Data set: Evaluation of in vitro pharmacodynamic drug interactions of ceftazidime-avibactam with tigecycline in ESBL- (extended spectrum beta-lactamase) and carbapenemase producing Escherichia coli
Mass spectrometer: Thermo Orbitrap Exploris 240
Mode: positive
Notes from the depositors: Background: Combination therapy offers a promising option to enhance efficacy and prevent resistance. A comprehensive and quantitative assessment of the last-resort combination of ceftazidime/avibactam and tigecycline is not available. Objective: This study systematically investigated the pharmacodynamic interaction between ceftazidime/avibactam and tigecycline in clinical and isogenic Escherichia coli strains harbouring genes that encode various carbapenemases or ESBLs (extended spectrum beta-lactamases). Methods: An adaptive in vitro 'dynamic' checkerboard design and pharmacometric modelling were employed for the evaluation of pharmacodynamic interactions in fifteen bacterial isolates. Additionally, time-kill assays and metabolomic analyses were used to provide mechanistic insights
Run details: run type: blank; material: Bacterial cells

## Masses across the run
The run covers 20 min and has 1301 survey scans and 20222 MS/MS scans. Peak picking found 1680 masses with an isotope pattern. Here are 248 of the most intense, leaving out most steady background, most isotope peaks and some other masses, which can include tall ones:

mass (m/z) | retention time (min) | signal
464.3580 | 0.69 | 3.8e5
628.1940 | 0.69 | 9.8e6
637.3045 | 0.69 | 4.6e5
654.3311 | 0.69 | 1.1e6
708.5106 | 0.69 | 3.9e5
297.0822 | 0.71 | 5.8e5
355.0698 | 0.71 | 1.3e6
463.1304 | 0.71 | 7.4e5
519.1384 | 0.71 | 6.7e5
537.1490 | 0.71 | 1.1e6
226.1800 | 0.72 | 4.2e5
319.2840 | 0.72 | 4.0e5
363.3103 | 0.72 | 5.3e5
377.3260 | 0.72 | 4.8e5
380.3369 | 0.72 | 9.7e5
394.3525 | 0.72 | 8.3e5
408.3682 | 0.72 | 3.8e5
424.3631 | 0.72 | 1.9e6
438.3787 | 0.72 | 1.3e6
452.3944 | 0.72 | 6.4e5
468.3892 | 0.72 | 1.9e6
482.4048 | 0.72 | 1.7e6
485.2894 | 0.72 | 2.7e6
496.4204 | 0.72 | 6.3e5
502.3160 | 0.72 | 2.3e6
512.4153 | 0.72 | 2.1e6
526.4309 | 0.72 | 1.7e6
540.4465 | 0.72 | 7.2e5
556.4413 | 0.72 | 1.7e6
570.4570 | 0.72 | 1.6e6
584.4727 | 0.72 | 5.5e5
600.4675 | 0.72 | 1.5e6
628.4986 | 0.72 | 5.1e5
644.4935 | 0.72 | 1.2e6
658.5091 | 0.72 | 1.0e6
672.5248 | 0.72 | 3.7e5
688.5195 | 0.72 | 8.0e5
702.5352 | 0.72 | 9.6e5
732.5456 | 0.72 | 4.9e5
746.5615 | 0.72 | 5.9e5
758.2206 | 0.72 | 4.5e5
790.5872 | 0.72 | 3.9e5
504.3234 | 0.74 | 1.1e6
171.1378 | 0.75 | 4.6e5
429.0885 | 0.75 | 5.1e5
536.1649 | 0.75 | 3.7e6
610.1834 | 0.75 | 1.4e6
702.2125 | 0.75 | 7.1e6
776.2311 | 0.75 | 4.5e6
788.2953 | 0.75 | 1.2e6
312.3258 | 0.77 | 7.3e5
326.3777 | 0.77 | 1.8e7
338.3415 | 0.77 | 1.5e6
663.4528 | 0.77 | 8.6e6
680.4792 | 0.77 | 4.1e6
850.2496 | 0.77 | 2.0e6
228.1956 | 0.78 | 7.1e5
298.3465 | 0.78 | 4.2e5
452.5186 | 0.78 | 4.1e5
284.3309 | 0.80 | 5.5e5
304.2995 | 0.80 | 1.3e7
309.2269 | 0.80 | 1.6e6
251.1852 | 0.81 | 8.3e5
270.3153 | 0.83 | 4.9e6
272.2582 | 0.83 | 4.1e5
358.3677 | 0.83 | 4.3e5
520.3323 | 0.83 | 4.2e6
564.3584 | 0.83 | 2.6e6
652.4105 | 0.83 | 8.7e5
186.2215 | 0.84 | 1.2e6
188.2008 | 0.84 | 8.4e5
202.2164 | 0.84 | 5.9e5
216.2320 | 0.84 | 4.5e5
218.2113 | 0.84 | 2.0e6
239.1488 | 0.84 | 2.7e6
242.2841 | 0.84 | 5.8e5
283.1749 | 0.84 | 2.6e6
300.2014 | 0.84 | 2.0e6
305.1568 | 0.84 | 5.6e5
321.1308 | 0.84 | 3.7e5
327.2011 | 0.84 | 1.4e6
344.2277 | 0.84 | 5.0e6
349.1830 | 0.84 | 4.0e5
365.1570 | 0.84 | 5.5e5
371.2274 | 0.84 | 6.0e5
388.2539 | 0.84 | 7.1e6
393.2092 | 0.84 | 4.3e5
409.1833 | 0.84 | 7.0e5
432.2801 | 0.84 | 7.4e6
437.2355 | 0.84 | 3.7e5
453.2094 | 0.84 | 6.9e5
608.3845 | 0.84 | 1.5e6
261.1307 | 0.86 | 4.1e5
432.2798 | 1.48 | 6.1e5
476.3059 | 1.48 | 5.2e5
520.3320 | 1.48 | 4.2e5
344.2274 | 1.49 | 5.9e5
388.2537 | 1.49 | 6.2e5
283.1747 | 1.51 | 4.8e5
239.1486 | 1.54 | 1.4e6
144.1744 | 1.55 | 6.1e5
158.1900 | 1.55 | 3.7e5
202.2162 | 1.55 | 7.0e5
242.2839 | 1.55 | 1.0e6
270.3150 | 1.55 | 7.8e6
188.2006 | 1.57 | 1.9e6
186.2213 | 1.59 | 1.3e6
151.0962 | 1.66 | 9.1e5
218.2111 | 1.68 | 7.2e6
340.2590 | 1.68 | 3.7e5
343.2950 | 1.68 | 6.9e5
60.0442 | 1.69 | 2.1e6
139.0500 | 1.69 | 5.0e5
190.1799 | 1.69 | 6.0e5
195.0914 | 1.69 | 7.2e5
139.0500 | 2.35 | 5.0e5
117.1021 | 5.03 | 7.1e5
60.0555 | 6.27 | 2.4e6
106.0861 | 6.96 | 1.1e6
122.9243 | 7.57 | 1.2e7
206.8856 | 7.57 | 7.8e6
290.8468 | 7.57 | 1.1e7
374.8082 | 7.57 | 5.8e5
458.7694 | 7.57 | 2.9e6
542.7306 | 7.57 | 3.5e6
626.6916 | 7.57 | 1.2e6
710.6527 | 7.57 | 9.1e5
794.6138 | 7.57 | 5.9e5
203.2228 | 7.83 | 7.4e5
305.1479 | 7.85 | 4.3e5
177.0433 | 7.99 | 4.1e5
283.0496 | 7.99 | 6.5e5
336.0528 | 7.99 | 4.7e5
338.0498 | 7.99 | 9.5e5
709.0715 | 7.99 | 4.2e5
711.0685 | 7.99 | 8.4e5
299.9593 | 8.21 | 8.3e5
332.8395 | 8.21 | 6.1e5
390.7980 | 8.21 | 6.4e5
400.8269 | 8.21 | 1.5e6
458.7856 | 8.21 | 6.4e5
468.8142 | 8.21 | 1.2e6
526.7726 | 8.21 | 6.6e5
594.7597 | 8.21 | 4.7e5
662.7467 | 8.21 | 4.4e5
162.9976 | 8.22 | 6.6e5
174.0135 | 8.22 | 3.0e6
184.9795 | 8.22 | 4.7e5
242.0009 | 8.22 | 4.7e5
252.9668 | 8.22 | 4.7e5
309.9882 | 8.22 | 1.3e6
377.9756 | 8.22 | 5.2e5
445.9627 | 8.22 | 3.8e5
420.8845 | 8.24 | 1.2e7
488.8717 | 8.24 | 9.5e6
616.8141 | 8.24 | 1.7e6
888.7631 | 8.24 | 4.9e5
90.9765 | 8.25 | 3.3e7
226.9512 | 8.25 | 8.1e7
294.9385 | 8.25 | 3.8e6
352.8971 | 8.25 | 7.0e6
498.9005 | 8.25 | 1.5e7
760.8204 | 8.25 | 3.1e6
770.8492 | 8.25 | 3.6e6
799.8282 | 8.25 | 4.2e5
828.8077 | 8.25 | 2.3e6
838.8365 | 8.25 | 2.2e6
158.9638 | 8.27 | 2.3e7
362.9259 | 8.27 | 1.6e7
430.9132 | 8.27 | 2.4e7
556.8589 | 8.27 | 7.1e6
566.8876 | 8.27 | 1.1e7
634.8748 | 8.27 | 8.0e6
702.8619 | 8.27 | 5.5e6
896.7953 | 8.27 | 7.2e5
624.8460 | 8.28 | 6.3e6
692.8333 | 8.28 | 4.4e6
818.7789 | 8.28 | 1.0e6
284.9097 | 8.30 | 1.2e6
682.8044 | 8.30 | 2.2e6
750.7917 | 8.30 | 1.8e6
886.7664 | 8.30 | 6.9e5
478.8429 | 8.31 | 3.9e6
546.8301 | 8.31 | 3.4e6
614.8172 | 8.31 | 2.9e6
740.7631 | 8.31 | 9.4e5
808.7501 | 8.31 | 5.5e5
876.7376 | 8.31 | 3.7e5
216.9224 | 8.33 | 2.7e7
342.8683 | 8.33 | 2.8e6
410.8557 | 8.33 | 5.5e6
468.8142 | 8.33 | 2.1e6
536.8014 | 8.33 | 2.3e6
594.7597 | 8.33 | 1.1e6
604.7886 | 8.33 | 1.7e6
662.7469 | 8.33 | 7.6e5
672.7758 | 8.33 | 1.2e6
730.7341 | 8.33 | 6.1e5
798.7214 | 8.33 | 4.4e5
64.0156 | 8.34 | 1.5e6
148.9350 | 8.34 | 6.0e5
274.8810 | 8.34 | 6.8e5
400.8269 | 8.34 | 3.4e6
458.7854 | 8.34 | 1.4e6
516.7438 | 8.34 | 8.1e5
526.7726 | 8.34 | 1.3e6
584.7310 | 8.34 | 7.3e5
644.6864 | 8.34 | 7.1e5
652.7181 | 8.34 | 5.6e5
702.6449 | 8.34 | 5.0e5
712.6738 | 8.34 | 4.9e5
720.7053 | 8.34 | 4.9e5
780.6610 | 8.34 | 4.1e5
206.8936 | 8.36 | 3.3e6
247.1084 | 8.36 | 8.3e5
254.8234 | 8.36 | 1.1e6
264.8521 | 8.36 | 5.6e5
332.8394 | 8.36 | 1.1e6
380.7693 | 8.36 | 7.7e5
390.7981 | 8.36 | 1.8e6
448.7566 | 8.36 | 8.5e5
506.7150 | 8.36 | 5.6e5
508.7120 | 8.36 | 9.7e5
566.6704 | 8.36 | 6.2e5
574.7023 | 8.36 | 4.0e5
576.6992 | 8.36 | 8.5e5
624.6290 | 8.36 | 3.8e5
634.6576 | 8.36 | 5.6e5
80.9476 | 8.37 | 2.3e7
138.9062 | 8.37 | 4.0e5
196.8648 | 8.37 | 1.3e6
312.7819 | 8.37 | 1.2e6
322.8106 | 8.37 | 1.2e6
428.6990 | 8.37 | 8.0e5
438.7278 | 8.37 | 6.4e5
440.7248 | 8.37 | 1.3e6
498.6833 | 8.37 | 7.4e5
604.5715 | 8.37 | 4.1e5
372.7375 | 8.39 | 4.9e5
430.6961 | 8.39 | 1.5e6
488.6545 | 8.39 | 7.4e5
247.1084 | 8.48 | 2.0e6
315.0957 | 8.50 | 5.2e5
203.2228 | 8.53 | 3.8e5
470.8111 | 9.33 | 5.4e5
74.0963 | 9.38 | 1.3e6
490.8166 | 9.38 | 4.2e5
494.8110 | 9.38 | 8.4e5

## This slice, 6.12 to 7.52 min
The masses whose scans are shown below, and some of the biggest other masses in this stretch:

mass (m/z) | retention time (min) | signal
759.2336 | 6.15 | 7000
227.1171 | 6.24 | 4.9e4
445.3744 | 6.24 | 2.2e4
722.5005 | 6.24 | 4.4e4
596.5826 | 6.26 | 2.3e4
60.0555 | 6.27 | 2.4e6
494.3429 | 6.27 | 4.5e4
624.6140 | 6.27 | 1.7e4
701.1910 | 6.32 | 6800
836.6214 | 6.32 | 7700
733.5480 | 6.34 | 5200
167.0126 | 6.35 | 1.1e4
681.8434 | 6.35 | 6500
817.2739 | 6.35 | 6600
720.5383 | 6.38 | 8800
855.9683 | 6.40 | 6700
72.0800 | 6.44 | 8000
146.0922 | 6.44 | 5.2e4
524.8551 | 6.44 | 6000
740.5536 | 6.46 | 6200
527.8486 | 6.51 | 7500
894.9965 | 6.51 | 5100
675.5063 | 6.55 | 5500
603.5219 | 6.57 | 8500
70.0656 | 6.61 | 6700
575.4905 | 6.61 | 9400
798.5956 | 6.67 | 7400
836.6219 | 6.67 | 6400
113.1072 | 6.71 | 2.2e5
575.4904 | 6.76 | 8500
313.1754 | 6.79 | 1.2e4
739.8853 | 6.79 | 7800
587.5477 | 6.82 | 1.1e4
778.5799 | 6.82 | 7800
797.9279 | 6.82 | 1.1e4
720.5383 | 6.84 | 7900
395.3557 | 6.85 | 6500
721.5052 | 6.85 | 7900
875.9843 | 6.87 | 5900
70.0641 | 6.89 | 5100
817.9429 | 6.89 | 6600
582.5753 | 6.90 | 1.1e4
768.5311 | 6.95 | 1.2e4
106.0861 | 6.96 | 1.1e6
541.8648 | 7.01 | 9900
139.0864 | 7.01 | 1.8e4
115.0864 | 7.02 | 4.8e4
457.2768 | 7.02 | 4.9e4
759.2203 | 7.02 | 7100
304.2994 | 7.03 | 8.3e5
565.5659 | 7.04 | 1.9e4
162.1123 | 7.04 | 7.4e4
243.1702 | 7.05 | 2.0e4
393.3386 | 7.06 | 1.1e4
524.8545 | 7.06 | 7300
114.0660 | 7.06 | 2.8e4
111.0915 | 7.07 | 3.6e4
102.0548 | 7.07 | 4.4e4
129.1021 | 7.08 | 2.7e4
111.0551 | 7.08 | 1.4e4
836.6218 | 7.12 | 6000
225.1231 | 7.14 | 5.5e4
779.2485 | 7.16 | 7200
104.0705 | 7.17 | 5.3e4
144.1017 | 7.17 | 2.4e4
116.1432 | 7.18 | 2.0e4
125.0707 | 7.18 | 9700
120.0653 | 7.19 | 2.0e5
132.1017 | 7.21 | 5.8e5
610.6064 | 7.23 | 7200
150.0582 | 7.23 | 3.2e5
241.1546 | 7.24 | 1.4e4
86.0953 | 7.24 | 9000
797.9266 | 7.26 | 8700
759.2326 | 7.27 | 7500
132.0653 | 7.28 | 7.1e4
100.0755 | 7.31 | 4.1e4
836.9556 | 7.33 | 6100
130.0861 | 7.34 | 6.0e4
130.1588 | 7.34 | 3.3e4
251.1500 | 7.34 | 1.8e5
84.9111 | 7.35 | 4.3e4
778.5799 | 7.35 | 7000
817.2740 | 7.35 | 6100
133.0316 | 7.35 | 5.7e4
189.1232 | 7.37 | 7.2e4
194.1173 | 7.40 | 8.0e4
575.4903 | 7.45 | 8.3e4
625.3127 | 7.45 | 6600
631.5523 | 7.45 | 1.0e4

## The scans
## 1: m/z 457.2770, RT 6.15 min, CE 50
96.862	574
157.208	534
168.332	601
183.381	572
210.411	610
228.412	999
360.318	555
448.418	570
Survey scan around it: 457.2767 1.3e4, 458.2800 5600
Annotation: Tentative composition C22H42NaO8+. This ion alone may not settle the call. Some main peaks are unassigned, so the spectrum may be mixed.

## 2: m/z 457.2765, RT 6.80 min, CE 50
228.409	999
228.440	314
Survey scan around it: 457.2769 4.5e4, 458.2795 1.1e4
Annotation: Tentative composition C20H37N6O6+. This ion alone may not settle the call. Some main peaks are unassigned, so the spectrum may be mixed.

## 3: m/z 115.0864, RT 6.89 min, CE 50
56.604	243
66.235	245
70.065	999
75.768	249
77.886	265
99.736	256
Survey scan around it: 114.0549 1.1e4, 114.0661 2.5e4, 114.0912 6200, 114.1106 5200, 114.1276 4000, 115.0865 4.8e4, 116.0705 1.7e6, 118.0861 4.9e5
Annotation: Composition C5H11N2O+; not identified further. A better scan would help confirm this. Some main peaks are unassigned, so the spectrum may be mixed.

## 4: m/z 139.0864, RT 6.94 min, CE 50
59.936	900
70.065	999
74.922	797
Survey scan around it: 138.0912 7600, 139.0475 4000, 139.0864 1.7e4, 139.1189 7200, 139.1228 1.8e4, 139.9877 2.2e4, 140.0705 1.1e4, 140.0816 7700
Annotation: Likely formula C7H10N2O ([M+H]+, ion C7H11N2O+). The spectrum may be mixed.

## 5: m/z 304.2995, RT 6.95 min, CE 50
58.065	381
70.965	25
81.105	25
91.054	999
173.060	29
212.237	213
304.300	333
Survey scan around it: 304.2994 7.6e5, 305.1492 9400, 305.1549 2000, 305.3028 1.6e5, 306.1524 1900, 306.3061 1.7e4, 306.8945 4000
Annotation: Composition C21H38N+; not identified further. Confidence 1.00. Likely class: Benzene and substituted derivatives.

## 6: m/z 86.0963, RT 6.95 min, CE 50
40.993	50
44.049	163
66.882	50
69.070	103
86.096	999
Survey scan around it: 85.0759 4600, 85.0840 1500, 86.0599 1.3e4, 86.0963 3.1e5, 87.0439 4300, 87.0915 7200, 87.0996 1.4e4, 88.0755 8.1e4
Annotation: Composition C5H12N+; not identified further. May be an in-source fragment. Confidence 1.00.

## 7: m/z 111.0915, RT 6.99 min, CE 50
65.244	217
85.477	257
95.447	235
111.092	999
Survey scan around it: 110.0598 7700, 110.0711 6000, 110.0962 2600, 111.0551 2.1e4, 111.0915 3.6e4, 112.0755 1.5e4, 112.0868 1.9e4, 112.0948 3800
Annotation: Tentative composition C6H11N2+. This ion alone may not settle the call.

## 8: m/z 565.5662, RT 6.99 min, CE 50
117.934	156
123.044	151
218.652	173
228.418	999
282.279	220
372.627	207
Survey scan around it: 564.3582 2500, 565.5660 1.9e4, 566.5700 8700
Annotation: Composition C36H73N2O2+; not identified further. A better scan would help confirm this. Some main peaks are unassigned, so the spectrum may be mixed.

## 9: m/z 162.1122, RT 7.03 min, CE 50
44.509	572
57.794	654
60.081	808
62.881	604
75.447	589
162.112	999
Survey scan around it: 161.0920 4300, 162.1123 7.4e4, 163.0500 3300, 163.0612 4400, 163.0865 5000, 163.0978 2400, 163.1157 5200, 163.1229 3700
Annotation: Composition C7H16NO3+; not identified further. A better scan would help confirm this. Some main peaks are unassigned, so the spectrum may be mixed.

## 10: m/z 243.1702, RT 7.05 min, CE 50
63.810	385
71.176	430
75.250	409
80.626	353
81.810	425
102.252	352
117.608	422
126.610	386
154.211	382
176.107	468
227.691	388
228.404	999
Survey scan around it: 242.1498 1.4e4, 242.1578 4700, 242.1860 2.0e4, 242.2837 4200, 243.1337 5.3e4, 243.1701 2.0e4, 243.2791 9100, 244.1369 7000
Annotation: Composition C12H23N2O3+; not identified further. A better scan would help confirm this. Some main peaks are unassigned, so the spectrum may be mixed. The spectrum may be mixed.

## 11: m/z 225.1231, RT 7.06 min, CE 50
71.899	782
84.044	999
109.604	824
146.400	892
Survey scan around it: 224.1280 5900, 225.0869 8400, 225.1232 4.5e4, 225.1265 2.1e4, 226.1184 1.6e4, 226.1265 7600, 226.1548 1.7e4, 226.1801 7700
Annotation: Composition C11H17N2O3+; not identified further. A better scan would help confirm this. Some main peaks are unassigned, so the spectrum may be mixed.

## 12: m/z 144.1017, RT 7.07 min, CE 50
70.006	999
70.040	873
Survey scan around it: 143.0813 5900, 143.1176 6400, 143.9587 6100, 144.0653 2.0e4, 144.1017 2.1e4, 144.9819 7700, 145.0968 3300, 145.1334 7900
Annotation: Composition C7H14NO2+; not identified further. A better scan would help confirm this. Confidence 0.98. The spectrum may be mixed.

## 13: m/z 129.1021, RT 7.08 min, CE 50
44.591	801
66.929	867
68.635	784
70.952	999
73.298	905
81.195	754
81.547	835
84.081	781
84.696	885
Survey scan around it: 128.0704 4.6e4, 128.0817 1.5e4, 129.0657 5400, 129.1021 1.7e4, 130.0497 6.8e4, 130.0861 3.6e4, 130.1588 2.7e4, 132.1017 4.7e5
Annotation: Likely formula C6H12N2O ([M+H]+, ion C6H13N2O+). Some main peaks are unassigned, so the spectrum may be mixed.

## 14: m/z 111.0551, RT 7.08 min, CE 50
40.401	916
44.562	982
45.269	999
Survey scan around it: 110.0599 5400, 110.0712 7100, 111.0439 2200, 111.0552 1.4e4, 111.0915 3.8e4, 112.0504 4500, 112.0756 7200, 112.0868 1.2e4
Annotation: Tentative composition C5H7N2O+. May be an in-source fragment. The spectrum may be mixed.

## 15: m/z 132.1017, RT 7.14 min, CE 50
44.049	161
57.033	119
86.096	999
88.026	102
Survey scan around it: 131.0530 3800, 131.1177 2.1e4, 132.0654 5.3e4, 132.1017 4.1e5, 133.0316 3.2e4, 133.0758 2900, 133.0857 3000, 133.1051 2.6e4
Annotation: [M+H]+ of C6H13NO2; probably Leucine, CC(C)CC(N)C(=O)O or a near isomer. Confidence 0.82. Likely class: Carboxylic acids and derivatives.

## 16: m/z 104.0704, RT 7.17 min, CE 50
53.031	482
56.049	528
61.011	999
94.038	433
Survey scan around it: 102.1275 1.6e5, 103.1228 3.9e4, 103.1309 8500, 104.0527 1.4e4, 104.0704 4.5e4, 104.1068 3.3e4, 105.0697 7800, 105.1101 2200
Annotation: Tentative composition C4H10NO2+. The spectrum may be mixed.

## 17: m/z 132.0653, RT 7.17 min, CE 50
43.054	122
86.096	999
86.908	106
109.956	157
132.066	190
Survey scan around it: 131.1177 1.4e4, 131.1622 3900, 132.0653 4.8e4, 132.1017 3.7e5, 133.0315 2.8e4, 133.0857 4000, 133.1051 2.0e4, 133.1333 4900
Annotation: Composition C5H10NO3+; not identified further. A better scan would help confirm this. Some main peaks are unassigned, so the spectrum may be mixed. The spectrum may be mixed.

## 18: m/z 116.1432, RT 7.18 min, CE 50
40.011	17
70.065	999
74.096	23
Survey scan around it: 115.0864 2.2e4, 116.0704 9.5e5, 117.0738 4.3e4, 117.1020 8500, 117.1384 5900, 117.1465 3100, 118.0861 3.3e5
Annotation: Tentative composition C7H18N+. Some main peaks are unassigned, so the spectrum may be mixed. The spectrum may be mixed.

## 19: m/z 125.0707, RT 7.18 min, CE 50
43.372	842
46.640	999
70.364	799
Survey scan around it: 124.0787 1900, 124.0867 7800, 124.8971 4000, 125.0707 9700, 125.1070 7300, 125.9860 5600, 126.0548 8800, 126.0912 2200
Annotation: Tentative composition C6H9N2O+. This ion alone may not settle the call. Some main peaks are unassigned, so the spectrum may be mixed. The spectrum may be mixed.

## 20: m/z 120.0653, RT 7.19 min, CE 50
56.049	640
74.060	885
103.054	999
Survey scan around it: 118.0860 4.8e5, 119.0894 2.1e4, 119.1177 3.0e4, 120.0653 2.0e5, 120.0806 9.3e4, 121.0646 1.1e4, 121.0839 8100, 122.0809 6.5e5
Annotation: Likely formula C4H9NO3 ([M+H]+, ion C4H10NO3+). Confidence 0.99. Likely class: Carboxylic acids and derivatives.
Structure candidates for C4H9NO3 [M+H]+, most likely first:
0.33 threonine, CC(O)C(N)C(=O)O
0.06 Homoserine, NC(CCO)C(=O)O
0.61 other

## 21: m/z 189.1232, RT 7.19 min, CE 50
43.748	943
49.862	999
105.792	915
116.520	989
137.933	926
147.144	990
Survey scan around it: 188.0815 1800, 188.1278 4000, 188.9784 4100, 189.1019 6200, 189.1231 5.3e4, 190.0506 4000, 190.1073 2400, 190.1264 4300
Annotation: Composition C8H17N2O3+; not identified further. A better scan would help confirm this. Some main peaks are unassigned, so the spectrum may be mixed.

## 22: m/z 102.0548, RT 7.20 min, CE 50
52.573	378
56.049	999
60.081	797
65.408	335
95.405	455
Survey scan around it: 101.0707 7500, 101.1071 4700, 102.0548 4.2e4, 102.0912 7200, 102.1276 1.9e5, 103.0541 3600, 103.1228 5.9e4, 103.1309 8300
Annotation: Composition C4H8NO2+; not identified further. A better scan would help confirm this. The spectrum may be mixed.

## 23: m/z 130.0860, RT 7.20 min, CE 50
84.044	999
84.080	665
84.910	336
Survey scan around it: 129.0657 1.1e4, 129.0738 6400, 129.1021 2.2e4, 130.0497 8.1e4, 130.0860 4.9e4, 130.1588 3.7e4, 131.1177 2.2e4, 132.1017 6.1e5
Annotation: Likely formula C6H11NO2 ([M+H]+, ion C6H12NO2+). Confidence 0.76. The spectrum may be mixed.

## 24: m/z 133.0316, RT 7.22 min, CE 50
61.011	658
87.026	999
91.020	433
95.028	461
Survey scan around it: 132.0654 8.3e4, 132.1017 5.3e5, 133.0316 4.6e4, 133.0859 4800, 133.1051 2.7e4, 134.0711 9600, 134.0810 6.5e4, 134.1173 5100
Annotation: Likely formula C5H8O2S ([M+H]+, ion C5H9O2S+). Confidence 0.84.
Structure candidates for C5H8O2S [M+H]+, most likely first:
0.15 THTC, O=C(O)C1CCCS1
0.85 other

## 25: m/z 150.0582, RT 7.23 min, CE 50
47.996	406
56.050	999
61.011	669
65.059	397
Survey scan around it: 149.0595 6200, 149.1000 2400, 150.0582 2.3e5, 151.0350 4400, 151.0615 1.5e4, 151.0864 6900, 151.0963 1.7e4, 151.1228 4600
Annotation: Likely formula C5H11NO2S ([M+H]+, ion C5H12NO2S+). Confidence 0.87.
Structure candidates for C5H11NO2S [M+H]+, most likely first:
0.32 Methionine, CSCCC(N)C(=O)O
0.04 1-aci-nitro-omega-(methylsulfanyl)alkane, CSCCCC=[N+]([O-])O
0.64 other

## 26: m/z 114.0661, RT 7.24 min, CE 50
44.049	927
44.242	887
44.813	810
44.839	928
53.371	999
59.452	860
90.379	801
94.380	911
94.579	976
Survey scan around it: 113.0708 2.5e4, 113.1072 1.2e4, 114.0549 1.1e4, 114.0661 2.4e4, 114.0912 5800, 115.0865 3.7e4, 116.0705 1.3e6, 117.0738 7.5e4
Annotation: Tentative composition C4H8N3O+. A better scan would help confirm this. Some main peaks are unassigned, so the spectrum may be mixed.

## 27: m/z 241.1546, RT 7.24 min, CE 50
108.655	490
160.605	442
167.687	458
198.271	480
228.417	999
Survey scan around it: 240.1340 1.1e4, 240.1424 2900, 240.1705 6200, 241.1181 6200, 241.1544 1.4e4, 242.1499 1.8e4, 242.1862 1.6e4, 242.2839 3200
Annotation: Composition C12H21N2O3+; not identified further. A better scan would help confirm this. Some main peaks are unassigned, so the spectrum may be mixed.

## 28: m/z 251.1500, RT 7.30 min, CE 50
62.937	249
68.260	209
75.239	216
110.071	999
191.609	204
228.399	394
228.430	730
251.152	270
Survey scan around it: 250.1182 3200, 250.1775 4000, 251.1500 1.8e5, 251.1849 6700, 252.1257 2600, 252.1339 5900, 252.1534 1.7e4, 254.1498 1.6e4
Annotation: Composition C12H19N4O2+; not identified further. A better scan would help confirm this. Some main peaks are unassigned, so the spectrum may be mixed.

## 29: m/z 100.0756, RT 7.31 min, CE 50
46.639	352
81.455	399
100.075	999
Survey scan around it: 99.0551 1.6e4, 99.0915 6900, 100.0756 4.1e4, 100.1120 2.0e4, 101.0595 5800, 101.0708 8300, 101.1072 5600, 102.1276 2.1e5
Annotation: Composition C5H10NO+; not identified further. A better scan would help confirm this.

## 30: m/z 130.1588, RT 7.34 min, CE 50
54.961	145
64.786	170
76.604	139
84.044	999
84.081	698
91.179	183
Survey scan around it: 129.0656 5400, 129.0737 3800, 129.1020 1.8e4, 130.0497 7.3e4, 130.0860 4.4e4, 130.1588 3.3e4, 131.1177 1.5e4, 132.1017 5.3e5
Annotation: Tentative composition C8H20N+. Some main peaks are unassigned, so the spectrum may be mixed. The spectrum may be mixed.

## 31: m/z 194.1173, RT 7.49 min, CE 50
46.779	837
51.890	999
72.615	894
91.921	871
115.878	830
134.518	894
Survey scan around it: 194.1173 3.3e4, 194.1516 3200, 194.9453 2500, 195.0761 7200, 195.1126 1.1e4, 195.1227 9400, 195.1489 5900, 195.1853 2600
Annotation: Composition C11H16NO2+; not identified further. A better scan would help confirm this. Some main peaks are unassigned, so the spectrum may be mixed.

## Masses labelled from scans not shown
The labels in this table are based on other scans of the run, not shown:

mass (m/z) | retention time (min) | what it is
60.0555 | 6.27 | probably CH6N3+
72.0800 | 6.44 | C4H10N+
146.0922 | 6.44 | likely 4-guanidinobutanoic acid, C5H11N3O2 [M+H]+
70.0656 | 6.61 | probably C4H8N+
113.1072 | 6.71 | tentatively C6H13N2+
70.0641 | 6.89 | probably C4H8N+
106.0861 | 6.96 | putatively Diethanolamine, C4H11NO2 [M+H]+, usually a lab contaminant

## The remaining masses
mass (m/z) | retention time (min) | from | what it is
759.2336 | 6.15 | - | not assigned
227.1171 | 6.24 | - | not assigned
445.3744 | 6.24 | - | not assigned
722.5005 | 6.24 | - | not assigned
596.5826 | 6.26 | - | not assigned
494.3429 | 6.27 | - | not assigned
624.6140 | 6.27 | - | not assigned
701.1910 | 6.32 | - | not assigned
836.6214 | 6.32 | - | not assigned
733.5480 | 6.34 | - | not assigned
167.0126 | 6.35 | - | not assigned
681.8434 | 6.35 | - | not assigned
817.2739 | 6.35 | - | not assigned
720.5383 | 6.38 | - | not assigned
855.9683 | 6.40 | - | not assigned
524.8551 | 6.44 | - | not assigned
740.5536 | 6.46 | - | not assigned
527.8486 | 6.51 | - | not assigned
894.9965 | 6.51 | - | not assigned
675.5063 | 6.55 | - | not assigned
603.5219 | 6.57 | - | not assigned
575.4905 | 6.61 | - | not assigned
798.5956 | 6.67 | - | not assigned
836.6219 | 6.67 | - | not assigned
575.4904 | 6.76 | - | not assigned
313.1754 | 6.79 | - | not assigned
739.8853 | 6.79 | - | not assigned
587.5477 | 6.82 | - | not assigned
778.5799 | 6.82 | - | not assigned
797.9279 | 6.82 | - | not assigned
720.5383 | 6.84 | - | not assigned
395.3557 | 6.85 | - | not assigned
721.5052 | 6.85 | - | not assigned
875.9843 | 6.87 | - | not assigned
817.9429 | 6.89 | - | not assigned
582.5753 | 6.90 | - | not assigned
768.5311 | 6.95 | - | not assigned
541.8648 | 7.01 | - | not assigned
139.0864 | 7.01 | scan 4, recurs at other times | probably C7H10N2O [M+H]+ (the spectrum may be mixed) (perhaps background, or a peak's tail)
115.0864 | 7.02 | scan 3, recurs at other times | probably C5H11N2O+ (the spectrum may be mixed) (perhaps background, or a peak's tail)
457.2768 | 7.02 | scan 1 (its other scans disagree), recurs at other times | tentatively C22H42NaO8+ (the spectrum may be mixed) (perhaps background, or a peak's tail)
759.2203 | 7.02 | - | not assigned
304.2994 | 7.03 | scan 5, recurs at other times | C21H38N+ (perhaps background, or a peak's tail)
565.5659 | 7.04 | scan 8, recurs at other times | probably C36H73N2O2+ (the spectrum may be mixed) (perhaps background, or a peak's tail)
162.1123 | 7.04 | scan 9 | probably C7H16NO3+ (the spectrum may be mixed)
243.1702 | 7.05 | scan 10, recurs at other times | probably C12H23N2O3+ (the spectrum may be mixed) (perhaps background, or a peak's tail)
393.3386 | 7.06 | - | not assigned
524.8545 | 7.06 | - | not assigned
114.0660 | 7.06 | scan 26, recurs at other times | tentatively C4H8N3O+ (the spectrum may be mixed) (perhaps background, or a peak's tail)
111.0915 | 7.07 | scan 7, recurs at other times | tentatively C6H11N2+ (perhaps background, or a peak's tail)
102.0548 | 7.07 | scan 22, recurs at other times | probably C4H8NO2+ (the spectrum may be mixed) (perhaps background, or a peak's tail)
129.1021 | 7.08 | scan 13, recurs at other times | probably C6H12N2O [M+H]+ (the spectrum may be mixed) (perhaps background, or a peak's tail)
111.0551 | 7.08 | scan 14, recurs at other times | tentatively C5H7N2O+ (the spectrum may be mixed) (perhaps background, or a peak's tail)
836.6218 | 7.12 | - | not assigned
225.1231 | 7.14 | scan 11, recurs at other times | probably C11H17N2O3+ (the spectrum may be mixed) (perhaps background, or a peak's tail)
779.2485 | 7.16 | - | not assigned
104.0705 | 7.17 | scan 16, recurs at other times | tentatively C4H10NO2+ (the spectrum may be mixed) (perhaps background, or a peak's tail)
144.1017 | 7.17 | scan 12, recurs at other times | probably C7H14NO2+ (the spectrum may be mixed) (perhaps background, or a peak's tail)
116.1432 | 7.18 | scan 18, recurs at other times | tentatively C7H18N+ (the spectrum may be mixed) (perhaps background, or a peak's tail)
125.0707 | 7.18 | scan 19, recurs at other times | tentatively C6H9N2O+ (the spectrum may be mixed) (perhaps background, or a peak's tail)
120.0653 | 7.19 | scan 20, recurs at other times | probably C4H9NO3 [M+H]+ (perhaps background, or a peak's tail)
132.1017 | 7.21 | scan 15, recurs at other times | likely Leucine or an isomer, C6H13NO2 [M+H]+ (perhaps background, or a peak's tail)
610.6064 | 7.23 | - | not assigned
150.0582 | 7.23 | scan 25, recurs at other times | probably C5H11NO2S [M+H]+ (perhaps background, or a peak's tail)
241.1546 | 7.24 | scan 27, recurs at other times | probably C12H21N2O3+ (the spectrum may be mixed) (perhaps background, or a peak's tail)
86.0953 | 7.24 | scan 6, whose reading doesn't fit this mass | not assigned
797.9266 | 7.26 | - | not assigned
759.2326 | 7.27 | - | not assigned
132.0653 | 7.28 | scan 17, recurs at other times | probably C5H10NO3+ (the spectrum may be mixed) (perhaps background, or a peak's tail)
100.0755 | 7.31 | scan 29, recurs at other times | probably C5H10NO+ (perhaps background, or a peak's tail)
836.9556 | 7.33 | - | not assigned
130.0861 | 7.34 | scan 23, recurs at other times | probably C6H11NO2 [M+H]+ (the spectrum may be mixed) (perhaps background, or a peak's tail)
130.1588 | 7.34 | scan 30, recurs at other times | tentatively C8H20N+ (the spectrum may be mixed) (perhaps background, or a peak's tail)
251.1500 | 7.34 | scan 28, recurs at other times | probably C12H19N4O2+ (the spectrum may be mixed) (perhaps background, or a peak's tail)
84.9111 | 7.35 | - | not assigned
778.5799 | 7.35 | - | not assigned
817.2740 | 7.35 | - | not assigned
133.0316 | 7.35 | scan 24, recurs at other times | probably C5H8O2S [M+H]+ (perhaps background, or a peak's tail)
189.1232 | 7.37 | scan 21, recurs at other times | probably C8H17N2O3+ (the spectrum may be mixed) (perhaps background, or a peak's tail)
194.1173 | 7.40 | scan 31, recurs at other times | probably C11H16NO2+ (the spectrum may be mixed) (perhaps background, or a peak's tail)
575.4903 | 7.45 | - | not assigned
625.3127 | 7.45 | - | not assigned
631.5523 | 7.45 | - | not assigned